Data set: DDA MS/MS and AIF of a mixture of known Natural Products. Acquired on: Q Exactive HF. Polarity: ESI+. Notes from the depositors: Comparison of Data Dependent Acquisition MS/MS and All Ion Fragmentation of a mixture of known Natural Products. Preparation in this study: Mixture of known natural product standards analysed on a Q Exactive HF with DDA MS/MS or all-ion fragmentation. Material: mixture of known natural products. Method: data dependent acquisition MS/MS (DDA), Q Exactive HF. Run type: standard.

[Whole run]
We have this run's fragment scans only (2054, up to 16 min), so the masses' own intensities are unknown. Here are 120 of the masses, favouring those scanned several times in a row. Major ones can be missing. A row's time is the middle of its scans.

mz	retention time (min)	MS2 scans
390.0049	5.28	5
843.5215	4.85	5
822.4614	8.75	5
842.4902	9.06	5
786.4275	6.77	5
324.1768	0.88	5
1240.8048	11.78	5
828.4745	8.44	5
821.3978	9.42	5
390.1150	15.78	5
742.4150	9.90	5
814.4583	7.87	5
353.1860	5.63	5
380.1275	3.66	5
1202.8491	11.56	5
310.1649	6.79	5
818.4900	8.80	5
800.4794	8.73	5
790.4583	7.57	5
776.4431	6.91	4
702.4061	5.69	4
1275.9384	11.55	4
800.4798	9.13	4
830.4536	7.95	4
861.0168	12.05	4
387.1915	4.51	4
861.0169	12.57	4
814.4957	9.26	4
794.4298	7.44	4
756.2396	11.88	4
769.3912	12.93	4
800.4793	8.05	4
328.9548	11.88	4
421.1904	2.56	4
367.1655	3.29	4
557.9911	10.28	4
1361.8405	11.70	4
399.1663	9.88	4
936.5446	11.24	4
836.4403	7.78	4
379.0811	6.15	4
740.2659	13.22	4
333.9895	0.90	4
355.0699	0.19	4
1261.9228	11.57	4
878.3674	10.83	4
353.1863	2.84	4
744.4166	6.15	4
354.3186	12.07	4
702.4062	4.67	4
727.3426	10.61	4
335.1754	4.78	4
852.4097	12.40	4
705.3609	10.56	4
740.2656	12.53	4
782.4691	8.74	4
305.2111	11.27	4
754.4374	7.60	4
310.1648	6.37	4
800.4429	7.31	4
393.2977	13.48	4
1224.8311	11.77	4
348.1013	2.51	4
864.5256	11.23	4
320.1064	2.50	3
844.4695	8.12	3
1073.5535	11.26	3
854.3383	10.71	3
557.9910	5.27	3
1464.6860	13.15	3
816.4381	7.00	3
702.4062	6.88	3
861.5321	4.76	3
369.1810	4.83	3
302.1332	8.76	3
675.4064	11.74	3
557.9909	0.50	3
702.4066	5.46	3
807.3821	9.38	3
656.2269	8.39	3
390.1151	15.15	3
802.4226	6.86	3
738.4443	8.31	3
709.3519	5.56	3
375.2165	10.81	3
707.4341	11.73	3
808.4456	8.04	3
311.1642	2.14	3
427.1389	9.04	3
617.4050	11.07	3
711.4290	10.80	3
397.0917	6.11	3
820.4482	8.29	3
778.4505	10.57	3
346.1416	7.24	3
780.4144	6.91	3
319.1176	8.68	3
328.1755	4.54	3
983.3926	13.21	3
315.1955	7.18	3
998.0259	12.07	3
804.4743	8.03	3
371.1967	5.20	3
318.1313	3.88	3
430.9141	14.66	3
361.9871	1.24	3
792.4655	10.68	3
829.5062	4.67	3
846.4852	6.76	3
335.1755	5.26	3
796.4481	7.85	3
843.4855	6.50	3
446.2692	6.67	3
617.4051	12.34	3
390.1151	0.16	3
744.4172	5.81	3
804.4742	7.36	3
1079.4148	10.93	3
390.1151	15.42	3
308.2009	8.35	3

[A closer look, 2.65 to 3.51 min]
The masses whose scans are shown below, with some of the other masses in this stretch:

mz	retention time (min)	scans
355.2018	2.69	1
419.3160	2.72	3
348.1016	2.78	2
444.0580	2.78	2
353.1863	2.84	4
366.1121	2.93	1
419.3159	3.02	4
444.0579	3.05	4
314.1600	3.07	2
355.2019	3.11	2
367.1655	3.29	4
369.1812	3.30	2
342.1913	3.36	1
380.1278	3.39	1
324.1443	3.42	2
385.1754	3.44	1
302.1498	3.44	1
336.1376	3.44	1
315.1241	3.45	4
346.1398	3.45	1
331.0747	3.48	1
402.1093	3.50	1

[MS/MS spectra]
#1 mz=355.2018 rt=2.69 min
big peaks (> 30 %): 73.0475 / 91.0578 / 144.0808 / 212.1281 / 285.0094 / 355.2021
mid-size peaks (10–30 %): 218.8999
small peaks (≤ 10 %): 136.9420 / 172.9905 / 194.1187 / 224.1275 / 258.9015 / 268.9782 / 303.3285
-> The ion is C21H27N2O3+.

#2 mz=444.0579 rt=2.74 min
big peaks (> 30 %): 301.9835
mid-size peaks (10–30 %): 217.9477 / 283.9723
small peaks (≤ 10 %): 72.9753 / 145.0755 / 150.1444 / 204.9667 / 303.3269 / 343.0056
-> Likely inorganic or metal-containing ion.

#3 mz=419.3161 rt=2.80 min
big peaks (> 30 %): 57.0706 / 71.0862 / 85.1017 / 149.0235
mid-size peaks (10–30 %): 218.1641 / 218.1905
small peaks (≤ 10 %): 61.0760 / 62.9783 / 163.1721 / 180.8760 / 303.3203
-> Likely formula C26H42O4 ([M+H]+, ion C26H43O4+). Class: Benzene and substituted derivatives.
Fragment ions: 149.0235 C8H5O3+; 85.1017 C6H13+; 71.0862 C5H11+; 57.0706 C4H9+

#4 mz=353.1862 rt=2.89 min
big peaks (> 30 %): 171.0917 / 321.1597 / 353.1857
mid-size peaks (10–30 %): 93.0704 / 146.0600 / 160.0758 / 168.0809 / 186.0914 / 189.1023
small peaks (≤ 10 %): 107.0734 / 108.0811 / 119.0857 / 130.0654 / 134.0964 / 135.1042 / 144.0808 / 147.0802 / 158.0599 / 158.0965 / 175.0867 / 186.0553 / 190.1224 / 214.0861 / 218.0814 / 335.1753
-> Likely formula C21H24N2O3 ([M+H]+, ion C21H25N2O3+).
Fragment ions: 353.1857 C21H25N2O3+ precursor; 335.1753 C21H23N2O2+; 321.1597 C20H21N2O2+; 218.0814 C12H12NO3+; 214.0861 C13H12NO2+; 190.1224 C12H16NO+; 189.1023 C11H13N2O+; 186.0914 C12H12NO+; 186.0553 C11H8NO2+; 175.0867 C10H11N2O+; 171.0917 C11H11N2+; 168.0809 C12H10N+; 160.0758 C10H10NO+; 158.0965 C11H12N+; 158.0599 C10H8NO+; 147.0802 C10H11O+; 146.0600 C9H8NO+; 144.0808 C10H10N+; 134.0964 C9H12N+; 130.0654 C9H8N+; 119.0857 C9H11+; 108.0811 C7H10N+; 93.0704 C7H9+
Ranked candidates for C21H24N2O3 [M+H]+: 0.11 CCC1=CC2CN3CCC4(O)C(=Nc5ccccc54)C(C(=O)OC)(C2)C13; 0.05 CCC1=CC2CN3CCc4c([nH]c5ccc(O)cc45)C(C(=O)OC)(C2)C13; 0.03 1,2-didehydro-3-hydroxy-2,3-dihydrotabersonine, CCC12C=CCN3CCC4(C(=Nc5ccccc54)C(O)(C(=O)OC)C1)C32; 0.81 not listed

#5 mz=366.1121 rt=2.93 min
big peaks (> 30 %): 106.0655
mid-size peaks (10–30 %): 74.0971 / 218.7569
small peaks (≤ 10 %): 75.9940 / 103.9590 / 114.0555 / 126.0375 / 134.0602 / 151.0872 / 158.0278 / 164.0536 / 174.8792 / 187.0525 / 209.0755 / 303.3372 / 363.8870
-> Likely formula C16H19N3O5S ([M+H]+, ion C16H20N3O5S+). Class: Carboxylic acids and derivatives.
Fragment ions: 209.0755 C10H13N2OS+; 164.0536 C9H10NS+; 158.0278 C6H8NO2S+; 151.0872 C8H11N2O+; 134.0602 C8H8NO+; 126.0375 C6H8NS+; 114.0555 C5H8NO2+; 106.0655 C7H8N+; 74.0971 C4H12N+
Ranked candidates for C16H19N3O5S [M+H]+: 0.24 CC1=C(C(=O)O)NC(C(NC(=O)C(N)c2ccccc2)C(=O)O)SC1; 0.04 CC1CSC2C(NC(=O)C(N)c3ccccc3)C(=O)N2C1(O)C(=O)O; 0.72 not listed

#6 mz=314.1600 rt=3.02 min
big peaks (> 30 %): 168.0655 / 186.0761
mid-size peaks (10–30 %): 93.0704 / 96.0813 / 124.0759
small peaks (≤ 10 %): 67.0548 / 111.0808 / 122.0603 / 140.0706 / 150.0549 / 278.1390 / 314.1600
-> Likely formula C15H23NO6 ([M+H]+, ion C15H24NO6+). Class: Carboxylic acids and derivatives.
Fragment ions: 314.1600 C15H24NO6+ precursor; 278.1390 C15H20NO4+; 186.0761 C8H12NO4+; 168.0655 C8H10NO3+; 150.0549 C8H8NO2+; 140.0706 C7H10NO2+; 124.0759 C7H10NO+; 122.0603 C7H8NO+; 111.0808 C7H11O+; 96.0813 C6H10N+; 93.0704 C7H9+; 67.0548 C5H7+
Ranked candidates for C15H23NO6 [M+H]+: 0.44 CC1(O)C(CCO)C(=O)NC1(C(=O)O)C(O)C1C=CCCC1; 0.56 not listed

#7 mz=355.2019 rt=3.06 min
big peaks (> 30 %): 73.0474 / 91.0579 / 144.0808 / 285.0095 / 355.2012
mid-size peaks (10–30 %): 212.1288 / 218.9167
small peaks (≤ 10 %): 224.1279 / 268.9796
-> The ion is C21H27N2O3+.

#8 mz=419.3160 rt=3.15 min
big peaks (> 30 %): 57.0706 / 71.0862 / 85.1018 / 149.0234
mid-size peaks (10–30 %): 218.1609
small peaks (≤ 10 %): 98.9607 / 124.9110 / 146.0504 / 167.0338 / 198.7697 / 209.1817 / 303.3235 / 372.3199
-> Likely formula C26H42O4 ([M+H]+, ion C26H43O4+). Class: Benzene and substituted derivatives.
Fragment ions: 167.0338 C8H7O4+; 149.0234 C8H5O3+; 85.1018 C6H13+; 71.0862 C5H11+; 57.0706 C4H9+

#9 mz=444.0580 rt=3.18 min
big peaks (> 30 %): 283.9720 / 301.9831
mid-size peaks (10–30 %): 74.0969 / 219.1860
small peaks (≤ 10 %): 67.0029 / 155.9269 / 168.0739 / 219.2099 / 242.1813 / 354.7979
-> Likely inorganic or metal-containing ion.

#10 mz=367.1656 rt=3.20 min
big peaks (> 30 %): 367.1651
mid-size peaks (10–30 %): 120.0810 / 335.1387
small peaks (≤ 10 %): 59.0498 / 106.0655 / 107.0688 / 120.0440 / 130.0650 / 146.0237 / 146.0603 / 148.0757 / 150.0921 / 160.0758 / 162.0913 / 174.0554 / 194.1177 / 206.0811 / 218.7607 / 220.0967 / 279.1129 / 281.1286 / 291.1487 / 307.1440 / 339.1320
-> Likely formula C21H22N2O4 ([M+H]+, ion C21H23N2O4+).
Fragment ions: 367.1651 C21H23N2O4+ precursor; 335.1387 C20H19N2O3+; 307.1440 C19H19N2O2+; 291.1487 C19H19N2O+; 281.1286 C17H17N2O2+; 279.1129 C17H15N2O2+; 220.0967 C12H14NO3+; 206.0811 C11H12NO3+; 194.1177 C11H16NO2+; 174.0554 C10H8NO2+; 162.0913 C10H12NO+; 160.0758 C10H10NO+; 150.0921 C9H12NO+; 148.0757 C9H10NO+; 146.0603 C9H8NO+; 130.0650 C9H8N+; 120.0810 C8H10N+; 120.0440 C7H6NO+; 106.0655 C7H8N+; 59.0498 C3H7O+

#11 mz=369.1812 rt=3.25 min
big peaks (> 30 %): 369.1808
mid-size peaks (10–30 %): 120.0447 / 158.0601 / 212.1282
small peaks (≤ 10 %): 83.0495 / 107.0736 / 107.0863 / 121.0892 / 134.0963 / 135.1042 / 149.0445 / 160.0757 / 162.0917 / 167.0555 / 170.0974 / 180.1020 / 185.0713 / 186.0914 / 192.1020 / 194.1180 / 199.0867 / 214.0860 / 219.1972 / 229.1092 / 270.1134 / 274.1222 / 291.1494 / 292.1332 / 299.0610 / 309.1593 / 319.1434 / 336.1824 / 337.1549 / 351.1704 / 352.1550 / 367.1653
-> Likely formula C21H24N2O4 ([M+H]+, ion C21H25N2O4+).
Fragment ions: 369.1808 C21H25N2O4+ precursor; 352.1550 C21H22NO4+; 351.1704 C21H23N2O3+; 337.1549 C20H21N2O3+; 309.1593 C19H21N2O2+; 292.1332 C19H18NO2+; 291.1494 C19H19N2O+; 274.1222 C19H16NO+; 270.1134 C16H16NO3+; 229.1092 C14H15NO2+•; 214.0860 C13H12NO2+; 212.1282 C11H18NO3+; 199.0867 C12H11N2O+; 194.1180 C11H16NO2+; 192.1020 C11H14NO2+; 186.0914 C12H12NO+; 185.0713 C11H9N2O+; 180.1020 C10H14NO2+; 170.0974 C12H12N+; 162.0917 C10H12NO+; 160.0757 C10H10NO+; 158.0601 C10H8NO+; 134.0963 C9H12N+; 121.0892 C8H11N+•; 120.0447 C7H6NO+; 107.0863 C8H11+; 83.0495 C5H7O+
Ranked candidates for C21H24N2O4 [M+H]+: 0.35 COC(=O)C1C(O)CCC2CN3Cc4c([nH]c5ccccc5c4=O)C3CC21; 0.04 COC(=O)C1=COC(C)C2CN3CCC4(Nc5ccccc5C4=O)C3CC12; 0.61 not listed

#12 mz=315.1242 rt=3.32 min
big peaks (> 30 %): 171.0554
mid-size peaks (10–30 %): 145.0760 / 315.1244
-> Likely formula C19H14N4O ([M+H]+, ion C19H15N4O+).
Fragment ions: 315.1244 C19H15N4O+ precursor; 171.0554 C10H7N2O+; 145.0760 C9H9N2+
Ranked candidates for C19H14N4O [M+H]+: 0.27 1,3-di(quinolin-6-yl)urea, O=C(Nc1ccc2ncccc2c1)Nc1ccc2ncccc2c1; 0.07 1,3-di(quinolin-8-yl)urea, O=C(Nc1cccc2cccnc12)Nc1cccc2cccnc12; 0.04 1,3-di(isoquinolin-5-yl)urea, O=C(Nc1cccc2cnccc12)Nc1cccc2cnccc12; 0.03 1,3-di(quinolin-5-yl)urea, O=C(Nc1cccc2ncccc12)Nc1cccc2ncccc12; 0.59 not listed

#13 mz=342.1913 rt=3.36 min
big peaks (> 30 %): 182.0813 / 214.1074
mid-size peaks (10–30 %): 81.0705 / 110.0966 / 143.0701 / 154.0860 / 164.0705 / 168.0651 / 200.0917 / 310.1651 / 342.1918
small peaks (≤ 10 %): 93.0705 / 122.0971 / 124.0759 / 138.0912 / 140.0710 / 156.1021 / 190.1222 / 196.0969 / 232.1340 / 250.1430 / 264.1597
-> [M+H]+ of C17H27NO6; a weak lead is COC(=O)C1(C(O)C2C=CCCC2)N(C)C(=O)C(CCO)C1(C)O or something close to it.
Fragment ions: 342.1918 C17H28NO6+ precursor; 310.1651 C16H24NO5+; 264.1597 C15H22NO3+; 232.1340 C14H18NO2+; 214.1074 C10H16NO4+; 200.0917 C9H14NO4+; 196.0969 C10H14NO3+; 190.1222 C12H16NO+; 182.0813 C9H12NO3+; 168.0651 C8H10NO3+; 164.0705 C9H10NO2+; 156.1021 C8H14NO2+; 154.0860 C8H12NO2+; 143.0701 C7H11O3+; 140.0710 C7H10NO2+; 138.0912 C8H12NO+; 124.0759 C7H10NO+; 122.0971 C8H12N+; 110.0966 C7H12N+; 93.0705 C7H9+; 81.0705 C6H9+
Ranked candidates for C17H27NO6 [M+H]+: 0.26 COC(=O)C1(C(O)C2C=CCCC2)N(C)C(=O)C(CCO)C1(C)O; 0.74 not listed

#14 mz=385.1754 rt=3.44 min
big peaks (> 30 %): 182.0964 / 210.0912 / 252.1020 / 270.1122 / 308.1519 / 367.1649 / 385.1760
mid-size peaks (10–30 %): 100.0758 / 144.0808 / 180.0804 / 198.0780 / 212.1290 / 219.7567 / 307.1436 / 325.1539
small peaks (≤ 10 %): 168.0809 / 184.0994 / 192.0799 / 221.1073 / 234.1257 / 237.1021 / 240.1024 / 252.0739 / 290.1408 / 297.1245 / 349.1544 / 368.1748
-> Likely formula C21H24N2O5 ([M+H]+, ion C21H25N2O5+).
Fragment ions: 385.1760 C21H25N2O5+ precursor; 367.1649 C21H23N2O4+; 349.1544 C21H21N2O3+; 308.1519 C19H20N2O2+•; 307.1436 C19H19N2O2+; 297.1245 C17H17N2O3+; 270.1122 C16H16NO3+; 252.1020 C16H14NO2+; 240.1024 C15H14NO2+; 237.1021 C15H13N2O+; 221.1073 C15H13N2+; 212.1290 C11H18NO3+; 210.0912 C14H12NO+; 182.0964 C13H12N+; 180.0804 C13H10N+; 168.0809 C12H10N+; 144.0808 C10H10N+; 100.0758 C5H10NO+

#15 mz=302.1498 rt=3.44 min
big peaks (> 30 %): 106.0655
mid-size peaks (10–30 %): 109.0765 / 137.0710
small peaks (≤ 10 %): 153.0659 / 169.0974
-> Tentative composition C16H20N3O3+.
Fragment ions: 169.0974 C8H13N2O2+; 153.0659 C7H9N2O2+; 137.0710 C7H9N2O+; 109.0765 C6H9N2+; 106.0655 C7H8N+

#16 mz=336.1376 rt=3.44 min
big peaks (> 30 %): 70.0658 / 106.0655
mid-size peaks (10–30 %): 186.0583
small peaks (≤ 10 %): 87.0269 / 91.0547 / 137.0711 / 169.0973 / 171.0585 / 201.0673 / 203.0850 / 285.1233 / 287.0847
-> Likely formula C16H21N3O3S ([M+H]+, ion C16H22N3O3S+).
Fragment ions: 287.0847 C15H15N2O2S+; 285.1233 C16H17N2O3+; 203.0850 C8H15N2O2S+; 186.0583 C8H12NO2S+; 171.0585 C7H11N2OS+; 169.0973 C8H13N2O2+; 137.0711 C7H9N2O+; 106.0655 C7H8N+; 91.0547 C7H7+; 87.0269 C4H7S+; 70.0658 C4H8N+

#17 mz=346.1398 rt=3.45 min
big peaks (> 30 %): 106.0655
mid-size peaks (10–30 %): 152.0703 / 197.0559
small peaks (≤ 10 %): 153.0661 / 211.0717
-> Tentative composition C17H20N3O5+.
Fragment ions: 211.0717 C9H11N2O4+; 197.0559 C8H9N2O4+; 153.0661 C7H9N2O2+; 152.0703 C8H10NO2+; 106.0655 C7H8N+

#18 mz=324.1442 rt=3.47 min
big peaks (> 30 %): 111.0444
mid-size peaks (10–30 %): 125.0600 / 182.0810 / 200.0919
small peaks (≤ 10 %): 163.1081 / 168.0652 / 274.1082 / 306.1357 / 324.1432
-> Tentative composition C16H22NO6+.
Fragment ions: 324.1432 C16H22NO6+ precursor; 274.1082 C15H16NO4+; 200.0919 C9H14NO4+; 182.0810 C9H12NO3+; 168.0652 C8H10NO3+; 125.0600 C7H9O2+; 111.0444 C6H7O2+

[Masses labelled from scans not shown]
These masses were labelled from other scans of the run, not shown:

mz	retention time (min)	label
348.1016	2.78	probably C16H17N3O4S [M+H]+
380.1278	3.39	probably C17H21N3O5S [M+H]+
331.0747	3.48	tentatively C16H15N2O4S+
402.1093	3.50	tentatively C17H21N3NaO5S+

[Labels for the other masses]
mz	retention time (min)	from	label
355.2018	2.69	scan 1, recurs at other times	probably C21H27N2O3+ (perhaps background, or a peak's tail)
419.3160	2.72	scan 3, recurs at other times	probably C26H42O4 [M+H]+ (perhaps background, or a peak's tail)
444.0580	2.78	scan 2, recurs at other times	probably an inorganic or metal-containing ion (perhaps background, or a peak's tail)
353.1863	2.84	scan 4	probably C21H24N2O3 [M+H]+
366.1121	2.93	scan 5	probably C16H19N3O5S [M+H]+
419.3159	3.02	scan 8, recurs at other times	probably C26H42O4 [M+H]+ (perhaps background, or a peak's tail)
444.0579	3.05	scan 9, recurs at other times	probably an inorganic or metal-containing ion (perhaps background, or a peak's tail)
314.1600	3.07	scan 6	probably C15H23NO6 [M+H]+
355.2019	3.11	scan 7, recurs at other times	probably C21H27N2O3+ (perhaps background, or a peak's tail)
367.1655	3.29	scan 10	probably C21H22N2O4 [M+H]+
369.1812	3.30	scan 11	probably C21H24N2O4 [M+H]+
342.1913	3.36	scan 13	tentatively COC(=O)C1(C(O)C2C=CCCC2)N(C)C(=O)C(CCO)C1(C)O or an isomer, C17H27NO6 [M+H]+
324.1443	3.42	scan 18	tentatively C16H22NO6+
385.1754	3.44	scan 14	probably C21H24N2O5 [M+H]+
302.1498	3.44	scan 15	tentatively C16H20N3O3+
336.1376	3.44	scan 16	probably C16H21N3O3S [M+H]+
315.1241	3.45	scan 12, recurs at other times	probably C19H14N4O [M+H]+ (perhaps background, or a peak's tail)
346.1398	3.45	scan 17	tentatively C17H20N3O5+